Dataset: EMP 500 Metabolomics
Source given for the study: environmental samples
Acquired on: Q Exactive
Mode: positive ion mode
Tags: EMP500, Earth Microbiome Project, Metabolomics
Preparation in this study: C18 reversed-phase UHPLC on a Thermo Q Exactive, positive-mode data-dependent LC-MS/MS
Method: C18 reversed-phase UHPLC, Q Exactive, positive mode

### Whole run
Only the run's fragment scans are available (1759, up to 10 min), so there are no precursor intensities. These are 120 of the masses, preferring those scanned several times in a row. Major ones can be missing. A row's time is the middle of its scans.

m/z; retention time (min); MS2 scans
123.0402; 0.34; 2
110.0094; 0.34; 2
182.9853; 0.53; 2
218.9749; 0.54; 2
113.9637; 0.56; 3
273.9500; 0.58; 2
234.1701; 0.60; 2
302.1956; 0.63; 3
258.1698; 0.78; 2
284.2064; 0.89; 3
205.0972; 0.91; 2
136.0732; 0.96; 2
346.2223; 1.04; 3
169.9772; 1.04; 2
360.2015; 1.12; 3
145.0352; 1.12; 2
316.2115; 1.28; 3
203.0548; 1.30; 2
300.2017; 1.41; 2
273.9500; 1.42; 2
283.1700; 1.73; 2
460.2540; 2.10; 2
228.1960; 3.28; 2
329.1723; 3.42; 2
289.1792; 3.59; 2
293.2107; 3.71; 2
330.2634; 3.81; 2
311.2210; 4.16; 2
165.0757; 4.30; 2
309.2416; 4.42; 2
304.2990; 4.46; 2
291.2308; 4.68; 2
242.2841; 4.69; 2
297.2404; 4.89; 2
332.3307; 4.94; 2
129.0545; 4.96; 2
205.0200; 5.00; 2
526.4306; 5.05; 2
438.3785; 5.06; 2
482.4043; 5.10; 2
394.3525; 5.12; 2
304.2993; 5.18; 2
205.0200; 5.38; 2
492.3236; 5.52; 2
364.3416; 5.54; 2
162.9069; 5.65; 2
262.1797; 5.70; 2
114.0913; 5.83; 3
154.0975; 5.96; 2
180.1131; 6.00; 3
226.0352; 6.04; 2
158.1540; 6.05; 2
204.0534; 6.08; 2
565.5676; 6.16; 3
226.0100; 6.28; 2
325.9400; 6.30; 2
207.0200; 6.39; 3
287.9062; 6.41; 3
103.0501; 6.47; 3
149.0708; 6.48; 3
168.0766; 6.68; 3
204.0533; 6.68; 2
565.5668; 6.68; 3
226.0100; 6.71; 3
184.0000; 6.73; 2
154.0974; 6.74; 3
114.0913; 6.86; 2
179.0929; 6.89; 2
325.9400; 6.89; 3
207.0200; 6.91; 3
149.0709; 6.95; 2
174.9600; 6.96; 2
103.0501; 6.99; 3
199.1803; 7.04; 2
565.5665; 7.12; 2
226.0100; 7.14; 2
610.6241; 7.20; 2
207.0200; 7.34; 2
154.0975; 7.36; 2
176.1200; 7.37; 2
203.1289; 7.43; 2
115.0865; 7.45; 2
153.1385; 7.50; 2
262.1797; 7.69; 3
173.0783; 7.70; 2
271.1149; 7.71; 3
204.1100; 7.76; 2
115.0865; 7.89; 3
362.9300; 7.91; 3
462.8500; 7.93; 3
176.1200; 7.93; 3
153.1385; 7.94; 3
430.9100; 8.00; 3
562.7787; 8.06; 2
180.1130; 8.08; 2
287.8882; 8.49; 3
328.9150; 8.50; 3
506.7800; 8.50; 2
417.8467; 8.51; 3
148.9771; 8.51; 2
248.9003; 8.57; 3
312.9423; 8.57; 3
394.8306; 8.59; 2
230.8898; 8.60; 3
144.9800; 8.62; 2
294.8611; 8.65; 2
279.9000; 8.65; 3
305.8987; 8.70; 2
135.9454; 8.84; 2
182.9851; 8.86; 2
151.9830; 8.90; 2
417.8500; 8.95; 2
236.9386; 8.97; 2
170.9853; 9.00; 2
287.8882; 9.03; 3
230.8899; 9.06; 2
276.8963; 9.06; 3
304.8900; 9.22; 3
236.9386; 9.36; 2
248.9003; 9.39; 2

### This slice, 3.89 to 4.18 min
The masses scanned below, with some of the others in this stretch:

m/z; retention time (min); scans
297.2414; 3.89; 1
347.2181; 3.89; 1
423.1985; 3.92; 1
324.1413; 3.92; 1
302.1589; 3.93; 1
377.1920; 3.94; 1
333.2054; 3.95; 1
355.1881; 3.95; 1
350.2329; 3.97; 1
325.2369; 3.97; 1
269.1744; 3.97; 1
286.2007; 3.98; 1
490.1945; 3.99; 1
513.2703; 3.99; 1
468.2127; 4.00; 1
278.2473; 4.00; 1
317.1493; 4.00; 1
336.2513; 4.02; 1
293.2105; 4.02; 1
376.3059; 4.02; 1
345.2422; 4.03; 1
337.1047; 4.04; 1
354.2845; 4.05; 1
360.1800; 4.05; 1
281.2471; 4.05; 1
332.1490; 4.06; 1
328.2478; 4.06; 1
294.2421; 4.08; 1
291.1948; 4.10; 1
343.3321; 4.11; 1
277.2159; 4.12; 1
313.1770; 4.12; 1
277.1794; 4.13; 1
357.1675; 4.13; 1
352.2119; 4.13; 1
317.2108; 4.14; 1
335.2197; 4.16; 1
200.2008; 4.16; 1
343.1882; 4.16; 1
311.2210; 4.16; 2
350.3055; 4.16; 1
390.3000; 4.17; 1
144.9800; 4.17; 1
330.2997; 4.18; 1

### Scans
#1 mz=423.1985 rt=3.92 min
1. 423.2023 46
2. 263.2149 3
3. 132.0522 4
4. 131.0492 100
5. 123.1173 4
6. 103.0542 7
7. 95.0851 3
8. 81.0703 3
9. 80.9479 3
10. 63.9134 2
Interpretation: Likely formula C20H32O8 ([M+Na]+, ion C20H32NaO8+). This ion alone may not settle the call.
Peak formulas, by exact mass:
- m/z 103.0542 C8H7+
- m/z 131.0492 C9H7O+
- m/z 423.2023 C20H32NaO8+ (precursor)

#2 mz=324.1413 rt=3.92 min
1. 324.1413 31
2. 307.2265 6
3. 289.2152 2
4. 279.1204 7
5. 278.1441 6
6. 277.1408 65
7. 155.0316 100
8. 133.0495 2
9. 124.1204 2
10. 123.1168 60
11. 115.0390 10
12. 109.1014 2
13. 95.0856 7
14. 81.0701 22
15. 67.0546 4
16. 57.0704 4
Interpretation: Likely formula C14H23NO6 ([M+Na]+, ion C14H23NNaO6+). Class: Fatty Acyls.
Peak formulas, by exact mass:
- m/z 57.0704 C4H9+
- m/z 67.0546 C5H7+
- m/z 81.0701 C6H9+
- m/z 95.0856 C7H11+
- m/z 115.0390 C5H7O3+
- m/z 123.1168 C9H15+
- m/z 155.0316 C5H8NaO4+
- m/z 279.1204 C13H20NaO5+ (CH3NO lost)
- m/z 324.1413 C14H23NNaO6+ (precursor)

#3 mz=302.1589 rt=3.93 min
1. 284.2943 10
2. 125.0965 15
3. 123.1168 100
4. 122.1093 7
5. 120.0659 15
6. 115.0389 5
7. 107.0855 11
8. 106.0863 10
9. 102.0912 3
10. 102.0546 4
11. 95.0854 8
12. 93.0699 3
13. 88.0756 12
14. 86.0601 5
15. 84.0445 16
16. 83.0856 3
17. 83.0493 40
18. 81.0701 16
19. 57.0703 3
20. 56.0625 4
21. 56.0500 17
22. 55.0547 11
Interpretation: Appears at about the same time as scan 2, and the two masses fit one molecule, C14H23NO6, as [M+Na]+ there and [M+H]+ here. So this ion is probably C14H24NO6+.
Peak formulas, by exact mass:
- m/z 55.0547 C4H7+
- m/z 56.0500 C3H6N+
- m/z 81.0701 C6H9+
- m/z 83.0493 C5H7O+
- m/z 84.0445 C4H6NO+
- m/z 86.0601 C4H8NO+
- m/z 88.0756 C4H10NO+
- m/z 95.0854 C7H11+
- m/z 102.0546 C4H8NO2+
- m/z 106.0863 C4H12NO2+
- m/z 107.0855 C8H11+
- m/z 115.0389 C5H7O3+
- m/z 120.0659 C4H10NO3+
- m/z 123.1168 C9H15+
- m/z 125.0965 C8H13O+

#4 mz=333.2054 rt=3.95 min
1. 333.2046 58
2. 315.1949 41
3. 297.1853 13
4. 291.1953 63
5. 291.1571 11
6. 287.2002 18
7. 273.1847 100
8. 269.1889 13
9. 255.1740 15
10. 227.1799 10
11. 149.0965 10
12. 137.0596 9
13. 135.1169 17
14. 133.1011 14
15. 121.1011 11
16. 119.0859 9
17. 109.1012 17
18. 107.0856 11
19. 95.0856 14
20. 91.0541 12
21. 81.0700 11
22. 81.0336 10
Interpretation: The ion is C20H29O4+.
Peak formulas, by exact mass:
- m/z 81.0336 C5H5O+
- m/z 81.0700 C6H9+
- m/z 91.0541 C7H7+
- m/z 95.0856 C7H11+
- m/z 107.0856 C8H11+
- m/z 109.1012 C8H13+
- m/z 119.0859 C9H11+
- m/z 121.1011 C9H13+
- m/z 133.1011 C10H13+
- m/z 135.1169 C10H15+
- m/z 137.0596 C8H9O2+
- m/z 149.0965 C10H13O+
- m/z 227.1799 C17H23+
- m/z 255.1740 C18H23O+ (C2H6O3 lost)
- m/z 269.1889 C19H25O+ (CH2O2 + H2O lost)
- m/z 273.1847 C18H25O2+ (C2H4O2 lost)
- m/z 287.2002 C19H27O2+ (CH2O2 lost)
- m/z 291.1953 C18H27O3+ (C2H2O lost)
- m/z 297.1853 C20H25O2+ (2 H2O lost)
- m/z 315.1949 C20H27O3+ (H2O lost)
- m/z 333.2046 C20H29O4+ (precursor)

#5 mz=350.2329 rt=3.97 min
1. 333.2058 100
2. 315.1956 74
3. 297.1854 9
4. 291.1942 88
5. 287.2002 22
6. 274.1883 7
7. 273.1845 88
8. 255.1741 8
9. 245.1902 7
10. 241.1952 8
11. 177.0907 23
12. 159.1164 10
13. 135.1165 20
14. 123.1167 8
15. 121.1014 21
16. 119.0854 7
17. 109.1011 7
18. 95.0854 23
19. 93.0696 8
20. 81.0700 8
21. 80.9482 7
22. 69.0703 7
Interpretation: The ion is C20H32NO4+.
Peak formulas, by exact mass:
- m/z 69.0703 C5H9+
- m/z 81.0700 C6H9+
- m/z 93.0696 C7H9+
- m/z 95.0854 C7H11+
- m/z 109.1011 C8H13+
- m/z 119.0854 C9H11+
- m/z 121.1014 C9H13+
- m/z 123.1167 C9H15+
- m/z 135.1165 C10H15+
- m/z 159.1164 C12H15+
- m/z 177.0907 C11H13O2+
- m/z 241.1952 C18H25+
- m/z 245.1902 C17H25O+
- m/z 255.1741 C18H23O+
- m/z 273.1845 C18H25O2+ (C2H7NO2 lost)
- m/z 287.2002 C19H27O2+ (CH5NO2 lost)
- m/z 291.1942 C18H27O3+ (C2H5NO lost)
- m/z 297.1854 C20H25O2+ (2 H2O + NH3 lost)
- m/z 315.1956 C20H27O3+ (H2O + NH3 lost)
- m/z 333.2058 C20H29O4+ (NH3 lost)

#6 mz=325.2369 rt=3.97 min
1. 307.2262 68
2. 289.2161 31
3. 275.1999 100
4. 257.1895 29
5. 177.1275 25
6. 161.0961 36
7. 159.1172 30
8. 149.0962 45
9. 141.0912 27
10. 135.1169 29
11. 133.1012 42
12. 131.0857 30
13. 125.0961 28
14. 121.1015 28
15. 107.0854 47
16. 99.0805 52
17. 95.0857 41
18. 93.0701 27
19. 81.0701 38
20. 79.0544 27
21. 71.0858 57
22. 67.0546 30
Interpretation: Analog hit: FA 18:1;O2 | [M+H-H2O]+ | delta +27.9949 | +CO. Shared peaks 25, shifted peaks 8. That gives C19H33O4+. The formula is firmer than the structure.
Peak formulas, by exact mass:
- m/z 67.0546 C5H7+
- m/z 71.0858 C5H11+
- m/z 79.0544 C6H7+
- m/z 81.0701 C6H9+
- m/z 93.0701 C7H9+
- m/z 95.0857 C7H11+
- m/z 99.0805 C6H11O+
- m/z 107.0854 C8H11+
- m/z 121.1015 C9H13+
- m/z 125.0961 C8H13O+
- m/z 131.0857 C10H11+
- m/z 133.1012 C10H13+
- m/z 135.1169 C10H15+
- m/z 141.0912 C8H13O2+
- m/z 149.0962 C10H13O+
- m/z 159.1172 C12H15+
- m/z 161.0961 C11H13O+
- m/z 177.1275 C12H17O+
- m/z 289.2161 C19H29O2+ (2 H2O lost)
- m/z 307.2262 C19H31O3+ (H2O lost)

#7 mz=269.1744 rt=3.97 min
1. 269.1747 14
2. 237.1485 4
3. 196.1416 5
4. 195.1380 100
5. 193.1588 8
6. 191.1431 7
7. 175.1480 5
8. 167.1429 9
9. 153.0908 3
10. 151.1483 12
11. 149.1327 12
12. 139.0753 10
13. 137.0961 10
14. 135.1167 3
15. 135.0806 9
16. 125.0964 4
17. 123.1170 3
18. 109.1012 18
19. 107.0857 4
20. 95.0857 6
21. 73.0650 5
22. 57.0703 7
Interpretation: Likely formula C15H24O4 ([M+H]+, ion C15H25O4+).
Peak formulas, by exact mass:
- m/z 57.0703 C4H9+
- m/z 73.0650 C4H9O+
- m/z 95.0857 C7H11+
- m/z 107.0857 C8H11+
- m/z 109.1012 C8H13+
- m/z 135.0806 C9H11O+
- m/z 137.0961 C9H13O+
- m/z 139.0753 C8H11O2+
- m/z 149.1327 C11H17+
- m/z 151.1483 C11H19+
- m/z 167.1429 C11H19O+
- m/z 175.1480 C13H19+ (C2H6O4 lost)
- m/z 191.1431 C13H19O+ (C2H6O3 lost)
- m/z 193.1588 C13H21O+ (C2H4O3 lost)
- m/z 195.1380 C12H19O2+ (C3H6O2 lost)
- m/z 237.1485 C14H21O3+ (CH4O lost)
- m/z 269.1747 C15H25O4+ (precursor)

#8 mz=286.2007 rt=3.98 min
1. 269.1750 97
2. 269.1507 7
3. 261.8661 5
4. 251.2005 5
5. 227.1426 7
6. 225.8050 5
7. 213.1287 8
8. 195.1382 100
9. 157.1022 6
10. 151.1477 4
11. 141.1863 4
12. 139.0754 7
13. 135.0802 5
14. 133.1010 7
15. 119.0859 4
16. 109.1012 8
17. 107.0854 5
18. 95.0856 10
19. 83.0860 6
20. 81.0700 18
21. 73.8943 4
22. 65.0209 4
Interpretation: Comes out with scan 7, and the two masses fit one molecule, C15H24O4, as [M+H]+ there and [M+NH4]+ here. That would make the ion C15H28NO4+.
Peak formulas, by exact mass:
- m/z 81.0700 C6H9+
- m/z 83.0860 C6H11+
- m/z 95.0856 C7H11+
- m/z 107.0854 C8H11+
- m/z 109.1012 C8H13+
- m/z 119.0859 C9H11+
- m/z 133.1010 C10H13+
- m/z 135.0802 C9H11O+
- m/z 139.0754 C8H11O2+
- m/z 151.1477 C11H19+
- m/z 157.1022 C12H13+
- m/z 195.1382 C12H19O2+ (C3H9NO2 lost)
- m/z 269.1750 C15H25O4+ (NH3 lost)

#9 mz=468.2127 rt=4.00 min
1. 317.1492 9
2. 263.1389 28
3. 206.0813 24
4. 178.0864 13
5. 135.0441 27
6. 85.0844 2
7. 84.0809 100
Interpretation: Low-mass fragments fit 84.0809 C5H10N+. Possible markers: 84.0809 (lysine or pipecolate immonium). Formula candidates: C25H30N3O6+, score 0.38.

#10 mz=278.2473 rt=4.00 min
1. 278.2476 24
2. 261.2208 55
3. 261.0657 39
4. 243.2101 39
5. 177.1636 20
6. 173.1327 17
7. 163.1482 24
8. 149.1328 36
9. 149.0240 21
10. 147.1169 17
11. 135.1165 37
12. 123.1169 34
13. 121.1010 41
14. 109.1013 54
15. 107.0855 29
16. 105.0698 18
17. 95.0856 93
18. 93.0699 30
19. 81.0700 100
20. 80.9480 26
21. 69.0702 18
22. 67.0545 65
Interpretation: The ion is C18H32NO+.
Peak formulas, by exact mass:
- m/z 67.0545 C5H7+
- m/z 69.0702 C5H9+
- m/z 81.0700 C6H9+
- m/z 93.0699 C7H9+
- m/z 95.0856 C7H11+
- m/z 105.0698 C8H9+
- m/z 107.0855 C8H11+
- m/z 109.1013 C8H13+
- m/z 121.1010 C9H13+
- m/z 123.1169 C9H15+
- m/z 135.1165 C10H15+
- m/z 147.1169 C11H15+
- m/z 149.1328 C11H17+
- m/z 163.1482 C12H19+
- m/z 177.1636 C13H21+
- m/z 243.2101 C18H27+ (H2O + NH3 lost)
- m/z 261.2208 C18H29O+ (NH3 lost)
- m/z 278.2476 C18H32NO+ (precursor)

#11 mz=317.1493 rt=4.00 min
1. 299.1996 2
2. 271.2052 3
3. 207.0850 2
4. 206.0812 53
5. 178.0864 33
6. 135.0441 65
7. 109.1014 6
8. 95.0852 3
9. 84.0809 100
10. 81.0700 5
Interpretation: Likely formula C17H20N2O4 ([M+H]+, ion C17H21N2O4+).
Peak formulas, by exact mass:
- m/z 81.0700 C6H9+
- m/z 84.0809 C5H10N+
- m/z 109.1014 C8H13+
- m/z 135.0441 C8H7O2+
- m/z 178.0864 C10H12NO2+
- m/z 206.0812 C11H12NO3+

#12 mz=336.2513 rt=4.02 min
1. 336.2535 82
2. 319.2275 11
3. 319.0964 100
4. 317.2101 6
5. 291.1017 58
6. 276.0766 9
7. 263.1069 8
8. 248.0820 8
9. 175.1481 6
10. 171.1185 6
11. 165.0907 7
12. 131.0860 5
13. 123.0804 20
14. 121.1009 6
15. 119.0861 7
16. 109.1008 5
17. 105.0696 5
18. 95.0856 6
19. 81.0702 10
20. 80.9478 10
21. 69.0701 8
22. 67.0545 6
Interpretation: Best ion formula, uncertain: C20H34NO3+. A better scan would help confirm this.

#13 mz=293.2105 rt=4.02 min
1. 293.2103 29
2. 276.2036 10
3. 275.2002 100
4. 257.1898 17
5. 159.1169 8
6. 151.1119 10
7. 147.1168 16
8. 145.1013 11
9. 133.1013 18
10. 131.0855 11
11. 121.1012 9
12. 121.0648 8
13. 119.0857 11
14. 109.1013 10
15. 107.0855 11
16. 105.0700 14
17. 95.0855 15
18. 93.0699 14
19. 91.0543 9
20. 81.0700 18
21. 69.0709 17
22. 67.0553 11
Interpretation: The ion is C18H29O3+. Class: Fatty Acyls.
Peak formulas, by exact mass:
- m/z 67.0553 C5H7+
- m/z 69.0709 C5H9+
- m/z 81.0700 C6H9+
- m/z 91.0543 C7H7+
- m/z 93.0699 C7H9+
- m/z 95.0855 C7H11+
- m/z 105.0700 C8H9+
- m/z 107.0855 C8H11+
- m/z 109.1013 C8H13+
- m/z 119.0857 C9H11+
- m/z 121.0648 C8H9O+
- m/z 121.1012 C9H13+
- m/z 131.0855 C10H11+
- m/z 133.1013 C10H13+
- m/z 145.1013 C11H13+
- m/z 147.1168 C11H15+
- m/z 151.1119 C10H15O+
- m/z 159.1169 C12H15+
- m/z 257.1898 C18H25O+ (2 H2O lost)
- m/z 275.2002 C18H27O2+ (H2O lost)
- m/z 293.2103 C18H29O3+ (precursor)

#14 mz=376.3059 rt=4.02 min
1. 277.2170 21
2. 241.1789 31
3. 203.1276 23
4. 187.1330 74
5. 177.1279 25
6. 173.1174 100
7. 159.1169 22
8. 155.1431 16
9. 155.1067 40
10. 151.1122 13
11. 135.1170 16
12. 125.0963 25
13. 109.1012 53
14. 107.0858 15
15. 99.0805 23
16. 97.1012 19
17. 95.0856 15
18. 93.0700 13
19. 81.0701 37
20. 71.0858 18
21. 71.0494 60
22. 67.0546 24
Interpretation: Likely formula C20H38O5 ([M+NH4]+, ion C20H42NO5+). Class: Fatty Acyls.
Peak formulas, by exact mass:
- m/z 67.0546 C5H7+
- m/z 71.0494 C4H7O+
- m/z 71.0858 C5H11+
- m/z 81.0701 C6H9+
- m/z 93.0700 C7H9+
- m/z 95.0856 C7H11+
- m/z 97.1012 C7H13+
- m/z 99.0805 C6H11O+
- m/z 107.0858 C8H11+
- m/z 109.1012 C8H13+
- m/z 125.0963 C8H13O+
- m/z 135.1170 C10H15+
- m/z 151.1122 C10H15O+
- m/z 155.1067 C9H15O2+
- m/z 155.1431 C10H19O+
- m/z 159.1169 C12H15+
- m/z 173.1174 C9H17O3+
- m/z 177.1279 C12H17O+
- m/z 187.1330 C10H19O3+
- m/z 203.1276 C10H19O4+
- m/z 277.2170 C18H29O2+

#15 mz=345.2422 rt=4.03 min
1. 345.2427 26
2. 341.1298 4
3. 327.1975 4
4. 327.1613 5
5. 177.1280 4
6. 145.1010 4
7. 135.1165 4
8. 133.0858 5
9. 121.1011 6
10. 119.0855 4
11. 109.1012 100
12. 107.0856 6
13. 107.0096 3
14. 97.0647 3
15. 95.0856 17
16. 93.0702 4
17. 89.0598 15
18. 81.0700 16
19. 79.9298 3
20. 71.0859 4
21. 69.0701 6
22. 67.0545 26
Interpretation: The ion is C22H33O3+.
Peak formulas, by exact mass:
- m/z 67.0545 C5H7+
- m/z 69.0701 C5H9+
- m/z 71.0859 C5H11+
- m/z 81.0700 C6H9+
- m/z 93.0702 C7H9+
- m/z 95.0856 C7H11+
- m/z 107.0856 C8H11+
- m/z 109.1012 C8H13+
- m/z 121.1011 C9H13+
- m/z 135.1165 C10H15+
- m/z 145.1010 C11H13+
- m/z 177.1280 C12H17O+
- m/z 345.2427 C22H33O3+ (precursor)

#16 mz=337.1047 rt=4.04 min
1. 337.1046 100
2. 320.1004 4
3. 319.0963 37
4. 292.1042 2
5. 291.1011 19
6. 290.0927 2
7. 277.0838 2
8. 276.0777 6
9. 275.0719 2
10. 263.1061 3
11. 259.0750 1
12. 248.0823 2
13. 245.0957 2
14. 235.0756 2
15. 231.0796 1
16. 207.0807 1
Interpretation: [M+H]+ of C20H16O5. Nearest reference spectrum 3-hydroxy-8-methoxy-3-methyl-2,4-dihydrobenzo[a]anthracene-1,7,12-trione, COc1cccc2c1C(=O)c1ccc3c(c1C2=O)C(=O)CC(C)(O)C3; the fit is partial, so an isomer is as likely. Compound class: Phenylpropanoids and polyketides / Angucyclines.
Peak formulas, by exact mass:
- m/z 235.0756 C16H11O2+
- m/z 245.0957 C18H13O+ (C2H4O4 lost)
- m/z 263.1061 C18H15O2+ (C2H2O3 lost)
- m/z 276.0777 C18H12O3+•
- m/z 291.1011 C19H15O3+ (CH2O2 lost)
- m/z 319.0963 C20H15O4+ (H2O lost)
- m/z 337.1046 C20H17O5+ (precursor)

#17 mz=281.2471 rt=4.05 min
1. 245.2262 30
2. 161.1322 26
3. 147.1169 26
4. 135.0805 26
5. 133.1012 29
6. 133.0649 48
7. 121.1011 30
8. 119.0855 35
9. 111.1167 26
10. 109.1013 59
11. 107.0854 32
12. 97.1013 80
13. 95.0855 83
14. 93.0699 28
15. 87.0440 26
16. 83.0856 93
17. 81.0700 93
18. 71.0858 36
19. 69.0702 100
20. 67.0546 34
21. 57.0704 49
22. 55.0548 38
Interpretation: The ion is C18H33O2+. Class: Fatty Acyls.
Peak formulas, by exact mass:
- m/z 55.0548 C4H7+
- m/z 57.0704 C4H9+
- m/z 67.0546 C5H7+
- m/z 69.0702 C5H9+
- m/z 71.0858 C5H11+
- m/z 81.0700 C6H9+
- m/z 83.0856 C6H11+
- m/z 87.0440 C4H7O2+
- m/z 93.0699 C7H9+
- m/z 95.0855 C7H11+
- m/z 97.1013 C7H13+
- m/z 107.0854 C8H11+
- m/z 109.1013 C8H13+
- m/z 111.1167 C8H15+
- m/z 119.0855 C9H11+
- m/z 121.1011 C9H13+
- m/z 133.1012 C10H13+
- m/z 135.0805 C9H11O+
- m/z 147.1169 C11H15+
- m/z 245.2262 C18H29+ (2 H2O lost)

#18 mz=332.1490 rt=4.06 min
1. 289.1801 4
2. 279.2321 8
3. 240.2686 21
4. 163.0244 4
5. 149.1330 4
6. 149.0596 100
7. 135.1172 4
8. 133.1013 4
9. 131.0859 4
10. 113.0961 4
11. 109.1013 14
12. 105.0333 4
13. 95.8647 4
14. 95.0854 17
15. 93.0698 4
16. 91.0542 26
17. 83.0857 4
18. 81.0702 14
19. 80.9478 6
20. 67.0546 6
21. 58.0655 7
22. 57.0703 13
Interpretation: Likely formula C18H18O5 ([M+NH4]+, ion C18H22NO5+).
Peak formulas, by exact mass:
- m/z 57.0703 C4H9+
- m/z 67.0546 C5H7+
- m/z 81.0702 C6H9+
- m/z 83.0857 C6H11+
- m/z 91.0542 C7H7+
- m/z 93.0698 C7H9+
- m/z 95.0854 C7H11+
- m/z 109.1013 C8H13+
- m/z 113.0961 C7H13O+
- m/z 131.0859 C10H11+
- m/z 133.1013 C10H13+
- m/z 135.1172 C10H15+
- m/z 149.0596 C9H9O2+
Chance of each structure for C18H18O5 [M+NH4]+:
- Diethylene glycol dibenzoate, O=C(OCCOCCOC(=O)c1ccccc1)c1ccccc1, p=0.29
- 2-phenyl-2-[(2-phenyl-1,3-dioxolan-2-yl)oxy]-1,3-dioxolane, c1ccc(C2(OC3(c4ccccc4)OCCO3)OCCO2)cc1, p=0.04
- something else, p=0.67

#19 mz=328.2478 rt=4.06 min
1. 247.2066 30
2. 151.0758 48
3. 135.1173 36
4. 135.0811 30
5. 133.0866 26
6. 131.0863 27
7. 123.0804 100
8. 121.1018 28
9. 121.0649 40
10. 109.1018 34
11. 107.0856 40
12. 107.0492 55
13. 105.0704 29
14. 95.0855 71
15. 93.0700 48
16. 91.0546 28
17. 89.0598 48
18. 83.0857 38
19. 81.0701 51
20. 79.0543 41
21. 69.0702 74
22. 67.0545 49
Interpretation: Likely formula C18H30O4 ([M+NH4]+, ion C18H34NO4+).
Peak formulas, by exact mass:
- m/z 67.0545 C5H7+
- m/z 69.0702 C5H9+
- m/z 79.0543 C6H7+
- m/z 81.0701 C6H9+
- m/z 83.0857 C6H11+
- m/z 91.0546 C7H7+
- m/z 93.0700 C7H9+
- m/z 95.0855 C7H11+
- m/z 105.0704 C8H9+
- m/z 107.0492 C7H7O+
- m/z 107.0856 C8H11+
- m/z 109.1018 C8H13+
- m/z 121.0649 C8H9O+
- m/z 121.1018 C9H13+
- m/z 123.0804 C8H11O+
- m/z 131.0863 C10H11+
- m/z 135.0811 C9H11O+
- m/z 135.1173 C10H15+
- m/z 151.0758 C9H11O2+
- m/z 247.2066 C17H27O+

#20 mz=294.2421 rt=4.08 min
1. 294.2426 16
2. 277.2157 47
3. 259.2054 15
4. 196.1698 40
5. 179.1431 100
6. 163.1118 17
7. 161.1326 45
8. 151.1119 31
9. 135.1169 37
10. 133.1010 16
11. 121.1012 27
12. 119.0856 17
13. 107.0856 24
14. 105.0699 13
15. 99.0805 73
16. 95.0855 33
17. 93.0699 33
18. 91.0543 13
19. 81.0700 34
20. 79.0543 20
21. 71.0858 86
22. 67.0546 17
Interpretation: The ion is C18H32NO2+.
Peak formulas, by exact mass:
- m/z 67.0546 C5H7+
- m/z 71.0858 C5H11+
- m/z 79.0543 C6H7+
- m/z 81.0700 C6H9+
- m/z 91.0543 C7H7+
- m/z 93.0699 C7H9+
- m/z 95.0855 C7H11+
- m/z 99.0805 C6H11O+
- m/z 105.0699 C8H9+
- m/z 107.0856 C8H11+
- m/z 119.0856 C9H11+
- m/z 121.1012 C9H13+
- m/z 133.1010 C10H13+
- m/z 135.1169 C10H15+
- m/z 151.1119 C10H15O+
- m/z 161.1326 C12H17+
- m/z 163.1118 C11H15O+
- m/z 179.1431 C12H19O+
- m/z 196.1698 C12H22NO+ (C6H10O lost)
- m/z 259.2054 C18H27O+ (H2O + NH3 lost)
- m/z 277.2157 C18H29O2+ (NH3 lost)
- m/z 294.2426 C18H32NO2+ (precursor)

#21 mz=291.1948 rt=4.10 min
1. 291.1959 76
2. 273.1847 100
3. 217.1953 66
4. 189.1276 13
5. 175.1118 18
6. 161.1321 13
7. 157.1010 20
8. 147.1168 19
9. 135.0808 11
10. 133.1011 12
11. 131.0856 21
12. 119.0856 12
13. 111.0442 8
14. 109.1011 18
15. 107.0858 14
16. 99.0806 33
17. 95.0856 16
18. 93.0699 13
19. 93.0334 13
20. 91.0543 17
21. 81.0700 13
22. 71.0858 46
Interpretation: The ion is C18H27O3+.
Peak formulas, by exact mass:
- m/z 71.0858 C5H11+
- m/z 81.0700 C6H9+
- m/z 91.0543 C7H7+
- m/z 93.0334 C6H5O+
- m/z 93.0699 C7H9+
- m/z 95.0856 C7H11+
- m/z 99.0806 C6H11O+
- m/z 107.0858 C8H11+
- m/z 109.1011 C8H13+
- m/z 111.0442 C6H7O2+
- m/z 119.0856 C9H11+
- m/z 131.0856 C10H11+
- m/z 133.1011 C10H13+
- m/z 135.0808 C9H11O+
- m/z 147.1168 C11H15+
- m/z 157.1010 C12H13+
- m/z 161.1321 C12H17+
- m/z 175.1118 C12H15O+
- m/z 189.1276 C13H17O+
- m/z 217.1953 C16H25+ (C2H2O3 lost)
- m/z 273.1847 C18H25O2+ (H2O lost)
- m/z 291.1959 C18H27O3+ (precursor)

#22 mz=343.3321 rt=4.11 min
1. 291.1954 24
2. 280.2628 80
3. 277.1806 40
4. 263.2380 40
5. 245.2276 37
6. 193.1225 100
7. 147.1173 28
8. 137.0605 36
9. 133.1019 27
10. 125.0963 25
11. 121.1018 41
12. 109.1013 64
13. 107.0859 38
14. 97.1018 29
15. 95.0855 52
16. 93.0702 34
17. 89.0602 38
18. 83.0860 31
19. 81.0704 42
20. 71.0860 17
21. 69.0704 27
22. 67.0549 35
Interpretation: Best ion formula, uncertain: C20H43N2O2+. This ion alone may not settle the call.
Peak formulas, by exact mass:
- m/z 67.0549 C5H7+
- m/z 69.0704 C5H9+
- m/z 71.0860 C5H11+
- m/z 81.0704 C6H9+
- m/z 83.0860 C6H11+
- m/z 93.0702 C7H9+
- m/z 95.0855 C7H11+
- m/z 97.1018 C7H13+
- m/z 107.0859 C8H11+
- m/z 109.1013 C8H13+
- m/z 121.1018 C9H13+
- m/z 125.0963 C8H13O+
- m/z 133.1019 C10H13+
- m/z 147.1173 C11H15+
- m/z 280.2628 C18H34NO+

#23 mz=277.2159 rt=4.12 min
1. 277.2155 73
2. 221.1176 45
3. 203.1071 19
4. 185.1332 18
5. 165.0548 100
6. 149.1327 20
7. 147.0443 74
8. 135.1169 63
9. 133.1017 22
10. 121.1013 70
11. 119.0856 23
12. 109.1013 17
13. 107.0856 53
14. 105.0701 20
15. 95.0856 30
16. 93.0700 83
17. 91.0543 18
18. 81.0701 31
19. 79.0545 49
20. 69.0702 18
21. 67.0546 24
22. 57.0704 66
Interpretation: The ion is C18H29O2+.
Peak formulas, by exact mass:
- m/z 57.0704 C4H9+
- m/z 67.0546 C5H7+
- m/z 69.0702 C5H9+
- m/z 79.0545 C6H7+
- m/z 81.0701 C6H9+
- m/z 91.0543 C7H7+
- m/z 93.0700 C7H9+
- m/z 95.0856 C7H11+
- m/z 105.0701 C8H9+
- m/z 107.0856 C8H11+
- m/z 109.1013 C8H13+
- m/z 119.0856 C9H11+
- m/z 121.1013 C9H13+
- m/z 133.1017 C10H13+
- m/z 135.1169 C10H15+
- m/z 149.1327 C11H17+
- m/z 277.2155 C18H29O2+ (precursor)

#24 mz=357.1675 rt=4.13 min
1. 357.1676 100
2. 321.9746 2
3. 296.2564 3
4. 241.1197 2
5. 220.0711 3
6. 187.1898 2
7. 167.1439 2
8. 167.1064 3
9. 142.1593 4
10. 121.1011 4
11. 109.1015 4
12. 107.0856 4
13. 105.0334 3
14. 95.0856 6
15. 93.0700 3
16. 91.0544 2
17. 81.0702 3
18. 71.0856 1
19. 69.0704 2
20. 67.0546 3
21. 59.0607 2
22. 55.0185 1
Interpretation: Likely formula C19H26O5 ([M+Na]+, ion C19H26NaO5+). This ion alone may not settle the call.
Peak formulas, by exact mass:
- m/z 55.0185 C3H3O+
- m/z 67.0546 C5H7+
- m/z 69.0704 C5H9+
- m/z 71.0856 C5H11+
- m/z 81.0702 C6H9+
- m/z 91.0544 C7H7+
- m/z 93.0700 C7H9+
- m/z 95.0856 C7H11+
- m/z 105.0334 C7H5O+
- m/z 107.0856 C8H11+
- m/z 109.1015 C8H13+
- m/z 121.1011 C9H13+
- m/z 167.1064 C10H15O2+
- m/z 167.1439 C11H19O+
- m/z 220.0711 C10H13NaO4+•
- m/z 241.1197 C14H18NaO2+
- m/z 357.1676 C19H26NaO5+ (precursor)

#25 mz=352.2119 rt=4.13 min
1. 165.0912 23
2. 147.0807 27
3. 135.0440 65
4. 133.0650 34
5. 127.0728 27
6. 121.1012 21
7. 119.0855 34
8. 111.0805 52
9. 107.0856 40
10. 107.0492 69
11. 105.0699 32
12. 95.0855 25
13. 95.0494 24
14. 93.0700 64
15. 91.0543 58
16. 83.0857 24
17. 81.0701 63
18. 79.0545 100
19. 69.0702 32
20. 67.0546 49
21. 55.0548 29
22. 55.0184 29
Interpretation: Comes out with scan 24, and together they fit one molecule, C19H26O5, as [M+Na]+ there and [M+NH4]+ here. That would make the ion C19H30NO5+.
Peak formulas, by exact mass:
- m/z 55.0184 C3H3O+
- m/z 55.0548 C4H7+
- m/z 67.0546 C5H7+
- m/z 69.0702 C5H9+
- m/z 79.0545 C6H7+
- m/z 81.0701 C6H9+
- m/z 83.0857 C6H11+
- m/z 91.0543 C7H7+
- m/z 93.0700 C7H9+
- m/z 95.0494 C6H7O+
- m/z 95.0855 C7H11+
- m/z 105.0699 C8H9+
- m/z 107.0492 C7H7O+
- m/z 107.0856 C8H11+
- m/z 111.0805 C7H11O+
- m/z 119.0855 C9H11+
- m/z 121.1012 C9H13+
- m/z 133.0650 C9H9O+
- m/z 135.0440 C8H7O2+
- m/z 147.0807 C10H11O+
- m/z 165.0912 C10H13O2+

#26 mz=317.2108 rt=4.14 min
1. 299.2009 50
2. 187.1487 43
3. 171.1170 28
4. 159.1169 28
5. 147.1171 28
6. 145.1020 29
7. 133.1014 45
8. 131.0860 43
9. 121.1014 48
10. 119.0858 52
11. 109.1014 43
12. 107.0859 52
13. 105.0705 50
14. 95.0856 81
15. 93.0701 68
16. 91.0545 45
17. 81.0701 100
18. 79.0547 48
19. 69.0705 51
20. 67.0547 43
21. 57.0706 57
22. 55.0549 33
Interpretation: The ion is C20H29O3+.
Peak formulas, by exact mass:
- m/z 55.0549 C4H7+
- m/z 57.0706 C4H9+
- m/z 67.0547 C5H7+
- m/z 69.0705 C5H9+
- m/z 79.0547 C6H7+
- m/z 81.0701 C6H9+
- m/z 91.0545 C7H7+
- m/z 93.0701 C7H9+
- m/z 95.0856 C7H11+
- m/z 105.0705 C8H9+
- m/z 107.0859 C8H11+
- m/z 109.1014 C8H13+
- m/z 119.0858 C9H11+
- m/z 121.1014 C9H13+
- m/z 131.0860 C10H11+
- m/z 133.1014 C10H13+
- m/z 145.1020 C11H13+
- m/z 147.1171 C11H15+
- m/z 159.1169 C12H15+
- m/z 171.1170 C13H15+
- m/z 187.1487 C14H19+
- m/z 299.2009 C20H27O2+ (H2O lost)

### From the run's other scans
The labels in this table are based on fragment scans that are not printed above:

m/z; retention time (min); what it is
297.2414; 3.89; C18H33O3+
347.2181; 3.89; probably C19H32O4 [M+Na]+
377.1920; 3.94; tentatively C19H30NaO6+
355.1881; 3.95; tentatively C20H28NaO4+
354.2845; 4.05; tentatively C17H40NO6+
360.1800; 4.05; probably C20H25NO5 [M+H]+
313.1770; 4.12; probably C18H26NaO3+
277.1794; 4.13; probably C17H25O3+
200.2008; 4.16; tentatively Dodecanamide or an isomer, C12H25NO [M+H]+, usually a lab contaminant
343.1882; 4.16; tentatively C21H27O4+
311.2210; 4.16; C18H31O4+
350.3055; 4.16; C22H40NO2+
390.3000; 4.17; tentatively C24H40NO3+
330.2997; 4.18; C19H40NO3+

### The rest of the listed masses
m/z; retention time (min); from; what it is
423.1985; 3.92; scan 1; probably C20H32O8 [M+Na]+
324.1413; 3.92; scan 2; probably C14H23NO6 [M+Na]+
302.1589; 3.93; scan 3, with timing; probably [M+H]+ of the molecule that gives 324.1413 (C14H23NO6)
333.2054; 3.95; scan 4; C20H29O4+
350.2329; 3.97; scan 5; C20H32NO4+
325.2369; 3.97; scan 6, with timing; probably [M+H]+ of the molecule that gives 347.2181 (C19H32O4)
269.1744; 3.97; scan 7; probably C15H24O4 [M+H]+
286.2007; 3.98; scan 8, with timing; probably [M+NH4]+ of the molecule that gives 269.1744 (C15H24O4)
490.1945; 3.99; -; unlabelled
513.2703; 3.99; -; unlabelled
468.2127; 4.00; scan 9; unlabelled
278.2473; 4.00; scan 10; C18H32NO+
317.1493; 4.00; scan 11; probably C17H20N2O4 [M+H]+
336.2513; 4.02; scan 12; tentatively C20H34NO3+
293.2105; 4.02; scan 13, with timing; probably [M+H-H2O]+ of the molecule that gives 328.2478 (C18H30O4)
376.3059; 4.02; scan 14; probably C20H38O5 [M+NH4]+
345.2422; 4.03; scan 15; C22H33O3+
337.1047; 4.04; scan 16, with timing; tentatively 3-hydroxy-8-methoxy-3-methyl-2,4-dihydrobenzo[a]anthracene-1,7,12-trione or an isomer, C20H16O5 [M+H]+, though it may just be [M+Na]+ of the molecule that gives 332.1490 (C18H18O5)
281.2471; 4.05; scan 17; C18H33O2+
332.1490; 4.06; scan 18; probably C18H18O5 [M+NH4]+
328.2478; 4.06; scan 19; probably C18H30O4 [M+NH4]+
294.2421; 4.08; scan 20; C18H32NO2+
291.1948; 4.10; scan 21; C18H27O3+
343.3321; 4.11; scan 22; tentatively C20H43N2O2+
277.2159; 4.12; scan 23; C18H29O2+
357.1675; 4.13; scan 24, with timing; probably [M+Na]+ of the molecule that gives 352.2119 (C19H26O5)
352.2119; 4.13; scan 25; probably C19H26O5 [M+NH4]+
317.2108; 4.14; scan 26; C20H29O3+
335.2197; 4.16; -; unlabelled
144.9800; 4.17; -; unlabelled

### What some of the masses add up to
- At 3.89 min, 2 masses probably come from one molecule, C19H32O4: 347.2181 [M+Na]+ and 325.2369 [M+H]+.
- At 3.92 min, 2 masses probably come from one molecule, C14H23NO6: 324.1413 [M+Na]+ and 302.1589 [M+H]+.
- At 3.97 min, 2 masses probably come from one molecule, C15H24O4: 269.1744 [M+H]+ and 286.2007 [M+NH4]+.
- At 4.06 min, 2 masses probably come from one molecule, C18H30O4: 328.2478 [M+NH4]+ and 293.2105 [M+H-H2O]+.
- At 4.13 min, 2 masses probably come from one molecule, C19H26O5: 352.2119 [M+NH4]+ and 357.1675 [M+Na]+.